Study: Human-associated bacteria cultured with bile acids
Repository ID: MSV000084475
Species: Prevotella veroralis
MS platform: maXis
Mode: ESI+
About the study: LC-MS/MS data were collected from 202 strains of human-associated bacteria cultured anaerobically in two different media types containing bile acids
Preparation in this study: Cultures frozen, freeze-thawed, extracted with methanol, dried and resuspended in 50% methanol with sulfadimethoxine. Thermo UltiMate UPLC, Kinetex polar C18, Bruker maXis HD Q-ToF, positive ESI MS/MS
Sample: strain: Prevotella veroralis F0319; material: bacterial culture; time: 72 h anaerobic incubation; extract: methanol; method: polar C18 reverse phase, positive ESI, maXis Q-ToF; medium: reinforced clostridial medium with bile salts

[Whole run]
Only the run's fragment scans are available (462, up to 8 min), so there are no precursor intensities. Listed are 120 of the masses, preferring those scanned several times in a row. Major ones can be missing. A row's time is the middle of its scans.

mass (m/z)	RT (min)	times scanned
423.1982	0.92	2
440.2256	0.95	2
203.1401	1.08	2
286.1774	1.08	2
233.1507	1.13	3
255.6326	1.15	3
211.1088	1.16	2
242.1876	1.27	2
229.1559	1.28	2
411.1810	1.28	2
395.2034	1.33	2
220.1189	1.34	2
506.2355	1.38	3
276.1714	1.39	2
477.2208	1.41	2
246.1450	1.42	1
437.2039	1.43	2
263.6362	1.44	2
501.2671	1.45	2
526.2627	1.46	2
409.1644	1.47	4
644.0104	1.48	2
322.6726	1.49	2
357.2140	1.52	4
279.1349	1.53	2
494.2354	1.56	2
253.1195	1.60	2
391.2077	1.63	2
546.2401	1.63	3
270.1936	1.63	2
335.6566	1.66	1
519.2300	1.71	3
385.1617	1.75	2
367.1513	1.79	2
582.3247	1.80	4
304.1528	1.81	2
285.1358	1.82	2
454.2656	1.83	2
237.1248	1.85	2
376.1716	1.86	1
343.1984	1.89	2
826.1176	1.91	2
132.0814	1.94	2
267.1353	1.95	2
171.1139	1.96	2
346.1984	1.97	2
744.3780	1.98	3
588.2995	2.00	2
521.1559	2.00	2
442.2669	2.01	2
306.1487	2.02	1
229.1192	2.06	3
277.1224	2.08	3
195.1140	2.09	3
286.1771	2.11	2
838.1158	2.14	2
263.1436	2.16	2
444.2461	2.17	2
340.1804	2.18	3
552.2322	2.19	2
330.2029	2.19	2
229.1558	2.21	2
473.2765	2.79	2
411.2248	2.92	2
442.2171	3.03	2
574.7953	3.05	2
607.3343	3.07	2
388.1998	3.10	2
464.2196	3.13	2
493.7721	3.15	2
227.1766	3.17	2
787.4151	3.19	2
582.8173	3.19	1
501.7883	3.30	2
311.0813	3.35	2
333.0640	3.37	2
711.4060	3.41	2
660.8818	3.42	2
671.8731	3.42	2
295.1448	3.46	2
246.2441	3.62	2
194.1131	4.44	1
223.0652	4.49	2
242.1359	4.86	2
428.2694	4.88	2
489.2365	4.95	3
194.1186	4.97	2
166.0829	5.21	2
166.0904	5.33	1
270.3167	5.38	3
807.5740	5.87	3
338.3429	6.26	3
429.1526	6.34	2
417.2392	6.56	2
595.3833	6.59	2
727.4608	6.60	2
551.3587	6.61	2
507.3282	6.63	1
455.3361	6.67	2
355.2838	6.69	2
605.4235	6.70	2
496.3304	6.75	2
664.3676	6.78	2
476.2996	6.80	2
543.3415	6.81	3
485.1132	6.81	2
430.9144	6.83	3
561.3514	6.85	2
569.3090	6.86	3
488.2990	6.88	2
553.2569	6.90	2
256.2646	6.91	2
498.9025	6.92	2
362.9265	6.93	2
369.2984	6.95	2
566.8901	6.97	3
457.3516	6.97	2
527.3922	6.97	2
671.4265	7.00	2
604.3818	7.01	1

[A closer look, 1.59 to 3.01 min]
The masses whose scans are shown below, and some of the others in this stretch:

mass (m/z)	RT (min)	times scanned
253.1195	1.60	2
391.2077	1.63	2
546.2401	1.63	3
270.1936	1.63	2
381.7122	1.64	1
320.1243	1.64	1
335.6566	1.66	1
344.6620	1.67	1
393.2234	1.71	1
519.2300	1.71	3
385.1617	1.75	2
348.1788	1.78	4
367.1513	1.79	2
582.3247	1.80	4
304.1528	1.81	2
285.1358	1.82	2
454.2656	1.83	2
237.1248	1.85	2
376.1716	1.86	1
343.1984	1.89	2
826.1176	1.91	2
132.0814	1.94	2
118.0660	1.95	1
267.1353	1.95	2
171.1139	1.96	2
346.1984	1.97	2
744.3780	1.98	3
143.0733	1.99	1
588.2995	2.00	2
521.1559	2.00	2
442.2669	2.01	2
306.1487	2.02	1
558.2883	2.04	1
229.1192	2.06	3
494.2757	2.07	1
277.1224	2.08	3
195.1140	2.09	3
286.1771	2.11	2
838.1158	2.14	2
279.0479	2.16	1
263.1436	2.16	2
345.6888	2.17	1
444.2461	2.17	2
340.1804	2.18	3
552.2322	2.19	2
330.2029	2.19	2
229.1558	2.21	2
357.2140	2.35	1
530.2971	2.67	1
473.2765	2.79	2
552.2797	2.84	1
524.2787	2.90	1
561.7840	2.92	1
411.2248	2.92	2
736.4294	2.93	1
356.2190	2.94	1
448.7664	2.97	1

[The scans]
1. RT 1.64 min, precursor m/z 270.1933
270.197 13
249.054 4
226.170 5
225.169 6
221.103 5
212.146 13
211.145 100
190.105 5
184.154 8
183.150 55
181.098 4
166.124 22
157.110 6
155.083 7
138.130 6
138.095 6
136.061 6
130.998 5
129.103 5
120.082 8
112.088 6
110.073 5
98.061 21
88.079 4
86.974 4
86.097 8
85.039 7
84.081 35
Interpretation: Ion formula probably C12H24N5O2+. This scan alone may not settle the call. (p = 0.73).
Candidates for C12H23N5O2 [M+H]+, with the chance of each:
  0.24 cyclo(L-Leu-Arg), CC(C)CC1NC(=O)C(CCCNC(=N)N)NC1=O
  0.03 CCC(C)C1NC(=O)C(CCCNC(=N)N)NC1=O (in silico)
  0.73 none of these
Fragment ions:
  84.081 C5H10N+ (C7H14N4O2 lost)
  85.039 C3H5N2O+ (C9H19N3O lost)
  86.097 C5H12N+ (C7H12N4O2 lost)
  98.061 C5H8NO+ (C7H16N4O lost)
  112.088 C5H10N3+ (C7H14N2O2 lost)
  129.103 C6H13N2O+ (C6H11N3O lost)
  181.098 C9H13N2O2+ (C3H11N3 lost)
  211.145 C11H19N2O2+ (CH5N3 lost)

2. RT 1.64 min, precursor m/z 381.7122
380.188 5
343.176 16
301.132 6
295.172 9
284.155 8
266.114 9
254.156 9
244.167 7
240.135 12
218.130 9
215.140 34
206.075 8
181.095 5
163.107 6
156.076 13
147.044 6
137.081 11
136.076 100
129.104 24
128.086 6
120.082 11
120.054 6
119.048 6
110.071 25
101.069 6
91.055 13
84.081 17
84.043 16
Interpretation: Small ions: 163.107 C6H15N2O3+, 156.076 C6H10N3O2+, 120.082 C8H10N+, 110.071 C5H8N3+, 91.055 C7H7+, 84.081 C5H10N+, 84.043 C4H6NO+.

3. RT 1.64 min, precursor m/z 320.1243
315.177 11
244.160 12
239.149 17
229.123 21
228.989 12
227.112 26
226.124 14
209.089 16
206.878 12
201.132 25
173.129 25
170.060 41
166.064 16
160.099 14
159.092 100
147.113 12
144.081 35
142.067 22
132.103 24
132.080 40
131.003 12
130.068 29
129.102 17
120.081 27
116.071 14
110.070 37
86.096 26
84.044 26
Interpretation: Likely formula C15H17N3O5 ([M+H]+, ion C15H18N3O5+).

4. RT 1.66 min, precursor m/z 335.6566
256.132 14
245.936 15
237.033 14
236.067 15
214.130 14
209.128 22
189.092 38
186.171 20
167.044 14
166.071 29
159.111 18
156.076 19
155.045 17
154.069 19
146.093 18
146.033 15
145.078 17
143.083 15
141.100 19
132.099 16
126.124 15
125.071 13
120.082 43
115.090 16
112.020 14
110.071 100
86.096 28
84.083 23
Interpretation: Small ions: 125.071 C6H9N2O+, 110.071 C5H8N3+, 86.096 C5H12N+.

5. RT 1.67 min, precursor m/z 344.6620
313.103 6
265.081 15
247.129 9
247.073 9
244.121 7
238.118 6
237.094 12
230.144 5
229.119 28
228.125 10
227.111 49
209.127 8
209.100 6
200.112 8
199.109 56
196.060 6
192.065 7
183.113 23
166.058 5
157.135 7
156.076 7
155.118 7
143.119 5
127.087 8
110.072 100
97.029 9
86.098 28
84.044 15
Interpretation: Small ions: 127.087 C6H11N2O+, 97.029 C5H5O2+, 84.044 C4H6NO+.

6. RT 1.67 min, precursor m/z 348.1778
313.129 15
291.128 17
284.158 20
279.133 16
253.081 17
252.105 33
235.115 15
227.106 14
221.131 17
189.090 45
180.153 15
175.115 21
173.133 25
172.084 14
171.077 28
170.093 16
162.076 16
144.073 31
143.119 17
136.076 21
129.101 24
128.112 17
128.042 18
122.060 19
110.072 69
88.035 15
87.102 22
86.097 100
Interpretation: Ion formula probably C14H26N3O7+. This scan alone may not settle the call.

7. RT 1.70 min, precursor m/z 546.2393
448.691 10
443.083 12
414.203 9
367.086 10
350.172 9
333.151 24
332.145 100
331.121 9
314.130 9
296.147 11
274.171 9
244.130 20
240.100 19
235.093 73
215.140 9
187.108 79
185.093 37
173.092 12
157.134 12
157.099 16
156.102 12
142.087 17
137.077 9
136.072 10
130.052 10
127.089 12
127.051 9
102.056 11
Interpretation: Ion formula probably C22H36N5O11+. This scan alone may not settle the call. (p = 0.78).
Fragment ions:
  127.051 C5H7N2O2+
  136.072 C3H10N3O3+
  156.102 C8H14NO2+
  157.134 C8H17N2O+
  173.092 C7H13N2O3+
  185.093 C8H13N2O3+
  187.108 C8H15N2O3+
  215.140 C10H19N2O3+
  235.093 C8H15N2O6+
  244.130 C10H18N3O4+
  314.130 C8H20N5O8+
  332.145 C13H22N3O7+
  350.172 C17H24N3O5+ (C5H12N2O6 lost)
  367.086 C11H17N3O11+•

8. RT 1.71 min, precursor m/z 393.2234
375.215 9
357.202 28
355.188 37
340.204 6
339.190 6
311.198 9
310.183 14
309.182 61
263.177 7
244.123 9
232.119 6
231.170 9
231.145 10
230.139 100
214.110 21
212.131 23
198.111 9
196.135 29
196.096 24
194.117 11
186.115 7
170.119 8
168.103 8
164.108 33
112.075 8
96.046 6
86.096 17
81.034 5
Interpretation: Ion formula probably C17H33N2O8+. This scan alone may not settle the call. (p = 0.78).
Fragment ions:
  81.034 C5H5O+
  86.096 C5H12N+
  112.075 C6H10NO+
  164.108 C10H14NO+
  194.117 C11H16NO2+
  196.096 C10H14NO3+
  212.131 C14H16N2+•
  214.110 C13H14N2O+•
  230.139 C11H20NO4+ (C6H13NO4 lost)
  231.170 C11H23N2O3+ (C6H10O5 lost)
  232.119 C10H18NO5+ (C7H15NO3 lost)
  309.182 C16H25N2O4+
  339.190 C17H27N2O5+ (3 H2O lost)
  357.202 C17H29N2O6+ (2 H2O lost)

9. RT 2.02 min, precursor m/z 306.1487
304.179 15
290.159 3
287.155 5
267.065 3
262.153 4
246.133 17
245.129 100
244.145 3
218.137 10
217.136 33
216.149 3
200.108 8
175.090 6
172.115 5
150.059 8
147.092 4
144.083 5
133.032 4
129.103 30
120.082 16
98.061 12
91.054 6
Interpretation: Ion formula probably C12H24N3O4S+. This scan alone may not settle the call. Some main peaks are unassigned, so the spectrum may be mixed.

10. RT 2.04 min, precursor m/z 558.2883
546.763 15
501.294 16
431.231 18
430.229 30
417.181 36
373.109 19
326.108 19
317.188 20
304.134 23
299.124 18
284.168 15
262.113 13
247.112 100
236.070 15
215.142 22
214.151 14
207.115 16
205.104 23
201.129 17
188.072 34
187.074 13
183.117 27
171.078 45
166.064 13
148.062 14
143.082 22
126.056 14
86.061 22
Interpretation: Likely formula C23H39N7O9 ([M+H]+, ion C23H40N7O9+). (p = 0.91). Class: Carboxylic acids and derivatives. This scan alone may not settle the call.
Fragment ions:
  86.061 C4H8NO+
  126.056 C6H8NO2+
  143.082 C6H11N2O2+
  148.062 C6H6N5+
  171.078 C10H9N3+•
  183.117 C14H15+
  187.074 C10H9N3O+•
  236.070 C15H10NO2+
  247.112 C18H15O+
  262.113 C8H16N5O5+
  284.168 C7H22N7O5+
  317.188 C21H23N3+•
  326.108 C12H16N5O6+
  373.109 C12H17N6O8+ (C11H23NO lost)
  430.229 C18H32N5O7+ (C5H8N2O2 lost)
  431.231 C22H31N4O5+

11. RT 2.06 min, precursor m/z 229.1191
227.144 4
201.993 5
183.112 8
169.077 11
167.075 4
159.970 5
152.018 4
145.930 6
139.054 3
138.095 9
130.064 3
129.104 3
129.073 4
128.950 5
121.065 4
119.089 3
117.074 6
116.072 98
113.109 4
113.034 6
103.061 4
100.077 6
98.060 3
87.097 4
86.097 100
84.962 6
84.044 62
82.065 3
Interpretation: Likely formula C10H16N2O4 ([M+H]+, ion C10H17N2O4+). (p = 0.74). Class: Carboxylic acids and derivatives.
Fragment ions:
  84.044 C4H6NO+ (C6H11NO3 lost)
  86.097 C5H12N+ (C5H5NO4 lost)
  113.034 C4H5N2O2+ (C6H12O2 lost)
  116.072 C5H10NO2+ (C5H7NO2 lost)
  121.065 C8H9O+ (C2H8N2O3 lost)
  183.112 C9H15N2O2+ (CH2O2 lost)

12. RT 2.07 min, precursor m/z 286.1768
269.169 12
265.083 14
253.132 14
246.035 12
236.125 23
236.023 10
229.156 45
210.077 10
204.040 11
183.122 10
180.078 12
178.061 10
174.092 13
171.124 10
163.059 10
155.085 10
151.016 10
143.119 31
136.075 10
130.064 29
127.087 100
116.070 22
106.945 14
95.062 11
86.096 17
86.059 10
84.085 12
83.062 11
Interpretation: Likely formula C13H23N3O4 ([M+H]+, ion C13H24N3O4+). This scan alone may not settle the call. (p = 0.88).
Candidates for C13H23N3O4 [M+H]+, with the chance of each:
  0.11 Gly-Pro-Ile, CCC(C)C(NC(=O)C1CCCN1C(=O)CN)C(=O)O
  0.06 Gly-Pro-Leu, CC(C)CC(NC(=O)C1CCCN1C(=O)CN)C(=O)O
  0.83 none of these
Fragment ions:
  86.059 C4H8NO+
  86.096 C5H12N+
  116.070 C5H10NO2+ (C8H14N2O2 lost)
  127.087 C6H11N2O+ (C7H13NO3 lost)
  136.075 C8H10NO+ (C5H14N2O3 lost)
  143.119 C7H15N2O+ (C6H9NO3 lost)
  155.085 C12H11+
  174.092 C11H12NO+
  180.078 C10H12O3+•
  229.156 C11H21N2O3+ (C2H3NO lost)
  253.132 C13H19NO4+•

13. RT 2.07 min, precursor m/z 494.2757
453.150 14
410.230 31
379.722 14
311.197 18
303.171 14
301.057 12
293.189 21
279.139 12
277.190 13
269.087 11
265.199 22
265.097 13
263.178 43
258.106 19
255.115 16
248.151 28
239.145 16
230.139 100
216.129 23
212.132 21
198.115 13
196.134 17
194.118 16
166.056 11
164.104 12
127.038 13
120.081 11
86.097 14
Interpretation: Small ions: 120.081 C8H10N+, 86.097 C5H12N+.

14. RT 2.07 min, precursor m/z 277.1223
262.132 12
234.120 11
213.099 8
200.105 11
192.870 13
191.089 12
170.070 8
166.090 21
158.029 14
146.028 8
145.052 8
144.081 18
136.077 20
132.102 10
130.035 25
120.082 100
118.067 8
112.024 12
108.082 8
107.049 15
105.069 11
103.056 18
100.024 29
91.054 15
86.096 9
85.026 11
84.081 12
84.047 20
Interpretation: Small ions: 144.081 C10H10N+, 91.054 C7H7+, 86.096 C5H12N+, 84.081 C5H10N+.

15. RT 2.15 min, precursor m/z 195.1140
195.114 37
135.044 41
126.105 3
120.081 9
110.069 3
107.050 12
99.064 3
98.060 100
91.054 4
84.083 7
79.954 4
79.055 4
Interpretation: Ion formula C10H15N2O2+; adduct and structure open. This scan alone may not settle the call. (p = 0.93).
Fragment ions:
  98.060 C5H8NO+ (C5H7NO lost)
  120.081 C8H10N+ (C2H5NO2 lost)
  135.044 C8H7O2+ (C2H8N2 lost)
  195.114 precursor

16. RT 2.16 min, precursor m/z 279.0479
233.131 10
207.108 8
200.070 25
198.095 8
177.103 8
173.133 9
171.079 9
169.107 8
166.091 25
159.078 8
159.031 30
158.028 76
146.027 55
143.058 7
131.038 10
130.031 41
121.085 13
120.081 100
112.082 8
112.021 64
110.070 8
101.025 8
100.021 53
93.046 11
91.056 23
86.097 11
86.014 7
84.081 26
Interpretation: Not annotated.

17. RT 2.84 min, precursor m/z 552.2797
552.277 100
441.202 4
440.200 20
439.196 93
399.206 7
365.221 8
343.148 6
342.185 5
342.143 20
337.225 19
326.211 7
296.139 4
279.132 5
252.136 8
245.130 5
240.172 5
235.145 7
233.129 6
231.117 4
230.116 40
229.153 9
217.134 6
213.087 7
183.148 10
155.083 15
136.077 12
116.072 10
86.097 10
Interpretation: [M+Na]+ of C27H39N5O6; a weak lead is CCC(C)C(NC(=O)C1CCCN1C(=O)C(Cc1ccccc1)NC(=O)C1CCCN1C(=O)CN)C(=O)O or something close to it. (p = 0.51).
Candidates for C27H39N5O6 [M+Na]+, with the chance of each:
  0.11 CCC(C)C(NC(=O)C1CCCN1C(=O)C(Cc1ccccc1)NC(=O)C1CCCN1C(=O)CN)C(=O)O
  0.05 CC(C)CC(NC(=O)C1CCCN1C(=O)C(Cc1ccccc1)NC(=O)C1CCCN1C(=O)CN)C(=O)O
  0.84 none of these
Fragment ions:
  86.097 C5H12N+
  183.148 C10H19N2O+
  213.087 C9H13N2O4+
  217.134 C13H17N2O+
  230.116 C12H17NNaO2+
  240.172 C15H23NNa+
  252.136 C15H19NNaO+
  279.132 C12H20N2NaO4+
  296.139 C17H18N3O2+
  326.211 C21H28NO2+
  552.277 precursor

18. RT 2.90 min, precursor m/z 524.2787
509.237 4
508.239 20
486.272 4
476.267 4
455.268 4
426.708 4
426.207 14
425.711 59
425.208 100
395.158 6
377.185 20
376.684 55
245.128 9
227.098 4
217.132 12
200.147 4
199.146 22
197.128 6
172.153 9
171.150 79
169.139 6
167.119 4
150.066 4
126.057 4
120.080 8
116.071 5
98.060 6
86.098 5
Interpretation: Small ions: 120.080 C8H10N+, 116.071 C5H10NO2+.

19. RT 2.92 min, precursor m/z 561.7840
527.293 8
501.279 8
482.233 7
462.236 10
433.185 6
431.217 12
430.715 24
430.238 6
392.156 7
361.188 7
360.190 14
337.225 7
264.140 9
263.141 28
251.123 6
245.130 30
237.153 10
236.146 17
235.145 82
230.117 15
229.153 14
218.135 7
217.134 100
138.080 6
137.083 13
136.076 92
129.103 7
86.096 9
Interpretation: Small ions: 129.103 C6H13N2O+, 86.096 C5H12N+.

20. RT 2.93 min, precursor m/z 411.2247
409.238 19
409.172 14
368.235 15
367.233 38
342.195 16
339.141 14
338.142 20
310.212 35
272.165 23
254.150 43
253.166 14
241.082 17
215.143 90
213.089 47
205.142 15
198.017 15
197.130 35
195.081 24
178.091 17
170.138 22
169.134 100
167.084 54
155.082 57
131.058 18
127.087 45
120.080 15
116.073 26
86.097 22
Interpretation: Ion formula probably C19H31N4O6+. This scan alone may not settle the call. (p = 0.77).
Fragment ions:
  86.097 C5H12N+
  120.080 C8H10N+
  127.087 C6H11N2O+
  155.082 C7H11N2O2+
  169.134 C9H17N2O+
  195.081 C14H11O+
  213.089 C12H11N3O+•
  215.143 C15H19O+ (C4H12N4O5 lost)
  241.082 C10H13N2O5+ (C9H18N2O lost)
  253.166 C12H21N4O2+ (C7H10O4 lost)
  254.150 C12H20N3O3+ (C7H11NO3 lost)
  272.165 C17H22NO2+ (C2H9N3O4 lost)
  310.212 C16H28N3O3+ (C3H3NO3 lost)
  339.141 C15H21N3O6+•
  367.233 C18H31N4O4+ (CO2 lost)

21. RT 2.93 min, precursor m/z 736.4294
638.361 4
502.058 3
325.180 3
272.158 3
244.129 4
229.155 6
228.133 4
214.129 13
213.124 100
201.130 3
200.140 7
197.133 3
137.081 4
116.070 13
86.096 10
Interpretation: Small ions: 116.070 C5H10NO2+, 86.096 C5H12N+.

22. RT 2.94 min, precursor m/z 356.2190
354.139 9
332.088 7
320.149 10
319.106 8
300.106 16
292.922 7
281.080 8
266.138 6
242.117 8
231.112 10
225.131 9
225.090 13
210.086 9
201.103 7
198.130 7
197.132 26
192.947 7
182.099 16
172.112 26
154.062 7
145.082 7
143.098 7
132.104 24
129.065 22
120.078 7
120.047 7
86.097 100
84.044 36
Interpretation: Ion formula probably C17H30N3O5+. This scan alone may not settle the call. (p = 0.87).
Fragment ions:
  84.044 C4H6NO+
  86.097 C5H12N+
  129.065 C5H9N2O2+
  172.112 C12H14N+
  197.132 C15H17+
  210.086 C9H12N3O3+ (C8H18O2 lost)
  242.117 C15H16NO2+
  266.138 C14H20NO4+ (C3H10N2O lost)

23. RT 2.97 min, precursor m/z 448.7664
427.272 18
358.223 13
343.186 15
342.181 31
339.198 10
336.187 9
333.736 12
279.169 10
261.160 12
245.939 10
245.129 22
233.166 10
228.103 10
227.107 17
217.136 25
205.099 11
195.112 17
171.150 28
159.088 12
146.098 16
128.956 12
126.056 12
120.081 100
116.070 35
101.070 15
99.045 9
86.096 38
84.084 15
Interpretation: Small ions: 171.150 C9H19N2O+, 126.056 C6H8NO2+, 120.081 C8H10N+, 116.070 C5H10NO2+, 101.070 C4H9N2O+, 86.096 C5H12N+.

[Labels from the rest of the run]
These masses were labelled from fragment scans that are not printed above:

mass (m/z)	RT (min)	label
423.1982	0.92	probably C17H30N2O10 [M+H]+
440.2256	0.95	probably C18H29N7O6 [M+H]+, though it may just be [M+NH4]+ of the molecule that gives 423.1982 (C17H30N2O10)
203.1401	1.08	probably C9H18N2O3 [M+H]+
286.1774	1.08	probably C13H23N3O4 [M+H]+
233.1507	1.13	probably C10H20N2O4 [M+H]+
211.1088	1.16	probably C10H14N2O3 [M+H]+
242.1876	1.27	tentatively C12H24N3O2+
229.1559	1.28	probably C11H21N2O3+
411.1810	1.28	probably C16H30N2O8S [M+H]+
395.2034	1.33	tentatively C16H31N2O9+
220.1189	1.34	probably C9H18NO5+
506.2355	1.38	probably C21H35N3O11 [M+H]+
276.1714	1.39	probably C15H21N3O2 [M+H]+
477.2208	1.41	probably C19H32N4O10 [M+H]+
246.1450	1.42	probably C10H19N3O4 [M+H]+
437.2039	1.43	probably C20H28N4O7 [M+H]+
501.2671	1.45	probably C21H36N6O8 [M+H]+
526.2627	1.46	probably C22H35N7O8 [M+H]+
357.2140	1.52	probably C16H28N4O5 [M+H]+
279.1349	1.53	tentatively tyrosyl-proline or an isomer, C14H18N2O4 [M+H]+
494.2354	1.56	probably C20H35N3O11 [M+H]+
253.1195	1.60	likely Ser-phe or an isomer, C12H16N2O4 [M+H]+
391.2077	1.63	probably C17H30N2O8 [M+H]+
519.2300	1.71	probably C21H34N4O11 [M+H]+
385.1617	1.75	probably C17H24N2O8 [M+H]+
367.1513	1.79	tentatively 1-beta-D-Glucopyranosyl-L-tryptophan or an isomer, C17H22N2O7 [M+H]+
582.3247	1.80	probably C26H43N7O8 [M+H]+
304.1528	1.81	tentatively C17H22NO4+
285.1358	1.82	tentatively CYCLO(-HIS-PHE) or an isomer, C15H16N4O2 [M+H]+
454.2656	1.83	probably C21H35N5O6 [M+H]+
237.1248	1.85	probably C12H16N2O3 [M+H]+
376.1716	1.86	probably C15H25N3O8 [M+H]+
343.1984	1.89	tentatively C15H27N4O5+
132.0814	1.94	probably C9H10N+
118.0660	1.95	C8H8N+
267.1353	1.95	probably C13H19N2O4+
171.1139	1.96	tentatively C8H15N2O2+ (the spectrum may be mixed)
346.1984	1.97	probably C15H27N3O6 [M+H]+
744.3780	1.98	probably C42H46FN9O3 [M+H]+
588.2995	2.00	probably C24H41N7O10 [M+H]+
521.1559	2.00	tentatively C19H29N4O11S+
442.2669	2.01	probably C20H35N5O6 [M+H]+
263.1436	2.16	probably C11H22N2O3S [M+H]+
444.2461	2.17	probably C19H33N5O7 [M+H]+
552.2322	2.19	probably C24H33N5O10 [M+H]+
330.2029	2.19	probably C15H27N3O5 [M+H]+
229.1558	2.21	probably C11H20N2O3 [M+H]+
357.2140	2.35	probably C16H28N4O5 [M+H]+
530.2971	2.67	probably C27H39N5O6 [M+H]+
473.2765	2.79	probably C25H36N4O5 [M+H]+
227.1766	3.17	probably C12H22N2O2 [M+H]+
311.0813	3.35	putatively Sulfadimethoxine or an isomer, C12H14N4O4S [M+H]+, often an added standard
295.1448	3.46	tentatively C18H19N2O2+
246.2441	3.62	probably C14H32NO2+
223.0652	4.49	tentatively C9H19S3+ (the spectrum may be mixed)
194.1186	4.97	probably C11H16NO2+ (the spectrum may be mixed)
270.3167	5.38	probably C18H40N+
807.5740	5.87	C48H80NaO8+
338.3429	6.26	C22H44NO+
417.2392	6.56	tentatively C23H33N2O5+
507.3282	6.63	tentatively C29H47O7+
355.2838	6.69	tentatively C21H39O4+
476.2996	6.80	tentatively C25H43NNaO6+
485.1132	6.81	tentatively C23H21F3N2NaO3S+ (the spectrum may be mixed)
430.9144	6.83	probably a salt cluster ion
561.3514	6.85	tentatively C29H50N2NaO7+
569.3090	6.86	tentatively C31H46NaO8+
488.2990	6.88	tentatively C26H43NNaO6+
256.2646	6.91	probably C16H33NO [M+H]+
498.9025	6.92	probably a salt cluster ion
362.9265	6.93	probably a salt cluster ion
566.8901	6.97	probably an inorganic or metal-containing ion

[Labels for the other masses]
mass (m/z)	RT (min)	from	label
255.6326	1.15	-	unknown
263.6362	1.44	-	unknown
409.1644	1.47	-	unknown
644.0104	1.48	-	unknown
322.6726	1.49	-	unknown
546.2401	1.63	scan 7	tentatively C22H36N5O11+
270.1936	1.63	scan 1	tentatively C12H24N5O2+
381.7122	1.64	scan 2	unknown
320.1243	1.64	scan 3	probably C15H17N3O5 [M+H]+
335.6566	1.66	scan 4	unknown
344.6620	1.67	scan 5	unknown
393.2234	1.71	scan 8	tentatively C17H33N2O8+
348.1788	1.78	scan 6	tentatively C14H26N3O7+
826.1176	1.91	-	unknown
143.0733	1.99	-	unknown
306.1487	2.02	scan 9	tentatively C12H24N3O4S+ (the spectrum may be mixed)
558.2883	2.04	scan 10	probably C23H39N7O9 [M+H]+
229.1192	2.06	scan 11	probably C10H16N2O4 [M+H]+
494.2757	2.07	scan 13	unknown
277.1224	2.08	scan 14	unknown
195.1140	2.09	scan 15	probably C10H15N2O2+
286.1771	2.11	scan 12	probably C13H23N3O4 [M+H]+
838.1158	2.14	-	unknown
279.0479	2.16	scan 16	unknown
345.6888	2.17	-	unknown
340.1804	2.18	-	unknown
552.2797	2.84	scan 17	tentatively CCC(C)C(NC(=O)C1CCCN1C(=O)C(Cc1ccccc1)NC(=O)C1CCCN1C(=O)CN)C(=O)O or an isomer, C27H39N5O6 [M+Na]+
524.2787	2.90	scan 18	unknown
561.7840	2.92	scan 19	unknown
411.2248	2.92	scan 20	tentatively C19H31N4O6+
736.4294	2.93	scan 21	unknown
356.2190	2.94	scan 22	tentatively C17H30N3O5+
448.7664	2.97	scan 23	unknown
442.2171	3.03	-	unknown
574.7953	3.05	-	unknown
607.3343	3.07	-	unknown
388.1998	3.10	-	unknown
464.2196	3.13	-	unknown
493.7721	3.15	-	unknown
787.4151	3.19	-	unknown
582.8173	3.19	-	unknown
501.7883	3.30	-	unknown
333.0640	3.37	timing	probably [M+Na]+ of the molecule that gives 311.0813 (putatively Sulfadimethoxine or an isomer), often an added standard
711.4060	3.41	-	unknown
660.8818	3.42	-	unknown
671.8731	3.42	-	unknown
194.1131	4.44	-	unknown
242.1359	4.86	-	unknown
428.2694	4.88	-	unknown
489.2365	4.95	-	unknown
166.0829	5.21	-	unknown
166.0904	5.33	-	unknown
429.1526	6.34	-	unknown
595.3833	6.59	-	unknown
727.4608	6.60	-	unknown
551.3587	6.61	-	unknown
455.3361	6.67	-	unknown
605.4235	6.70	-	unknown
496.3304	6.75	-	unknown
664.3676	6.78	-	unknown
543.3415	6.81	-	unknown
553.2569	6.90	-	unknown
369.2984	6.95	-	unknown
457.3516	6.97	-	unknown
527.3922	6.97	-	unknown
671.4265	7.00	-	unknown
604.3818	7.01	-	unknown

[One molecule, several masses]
- At 3.35 min, 2 masses probably come from one molecule, putatively Sulfadimethoxine or an isomer (C12H14N4O4S), often an added standard: 311.0813 [M+H]+ and 333.0640 [M+Na]+.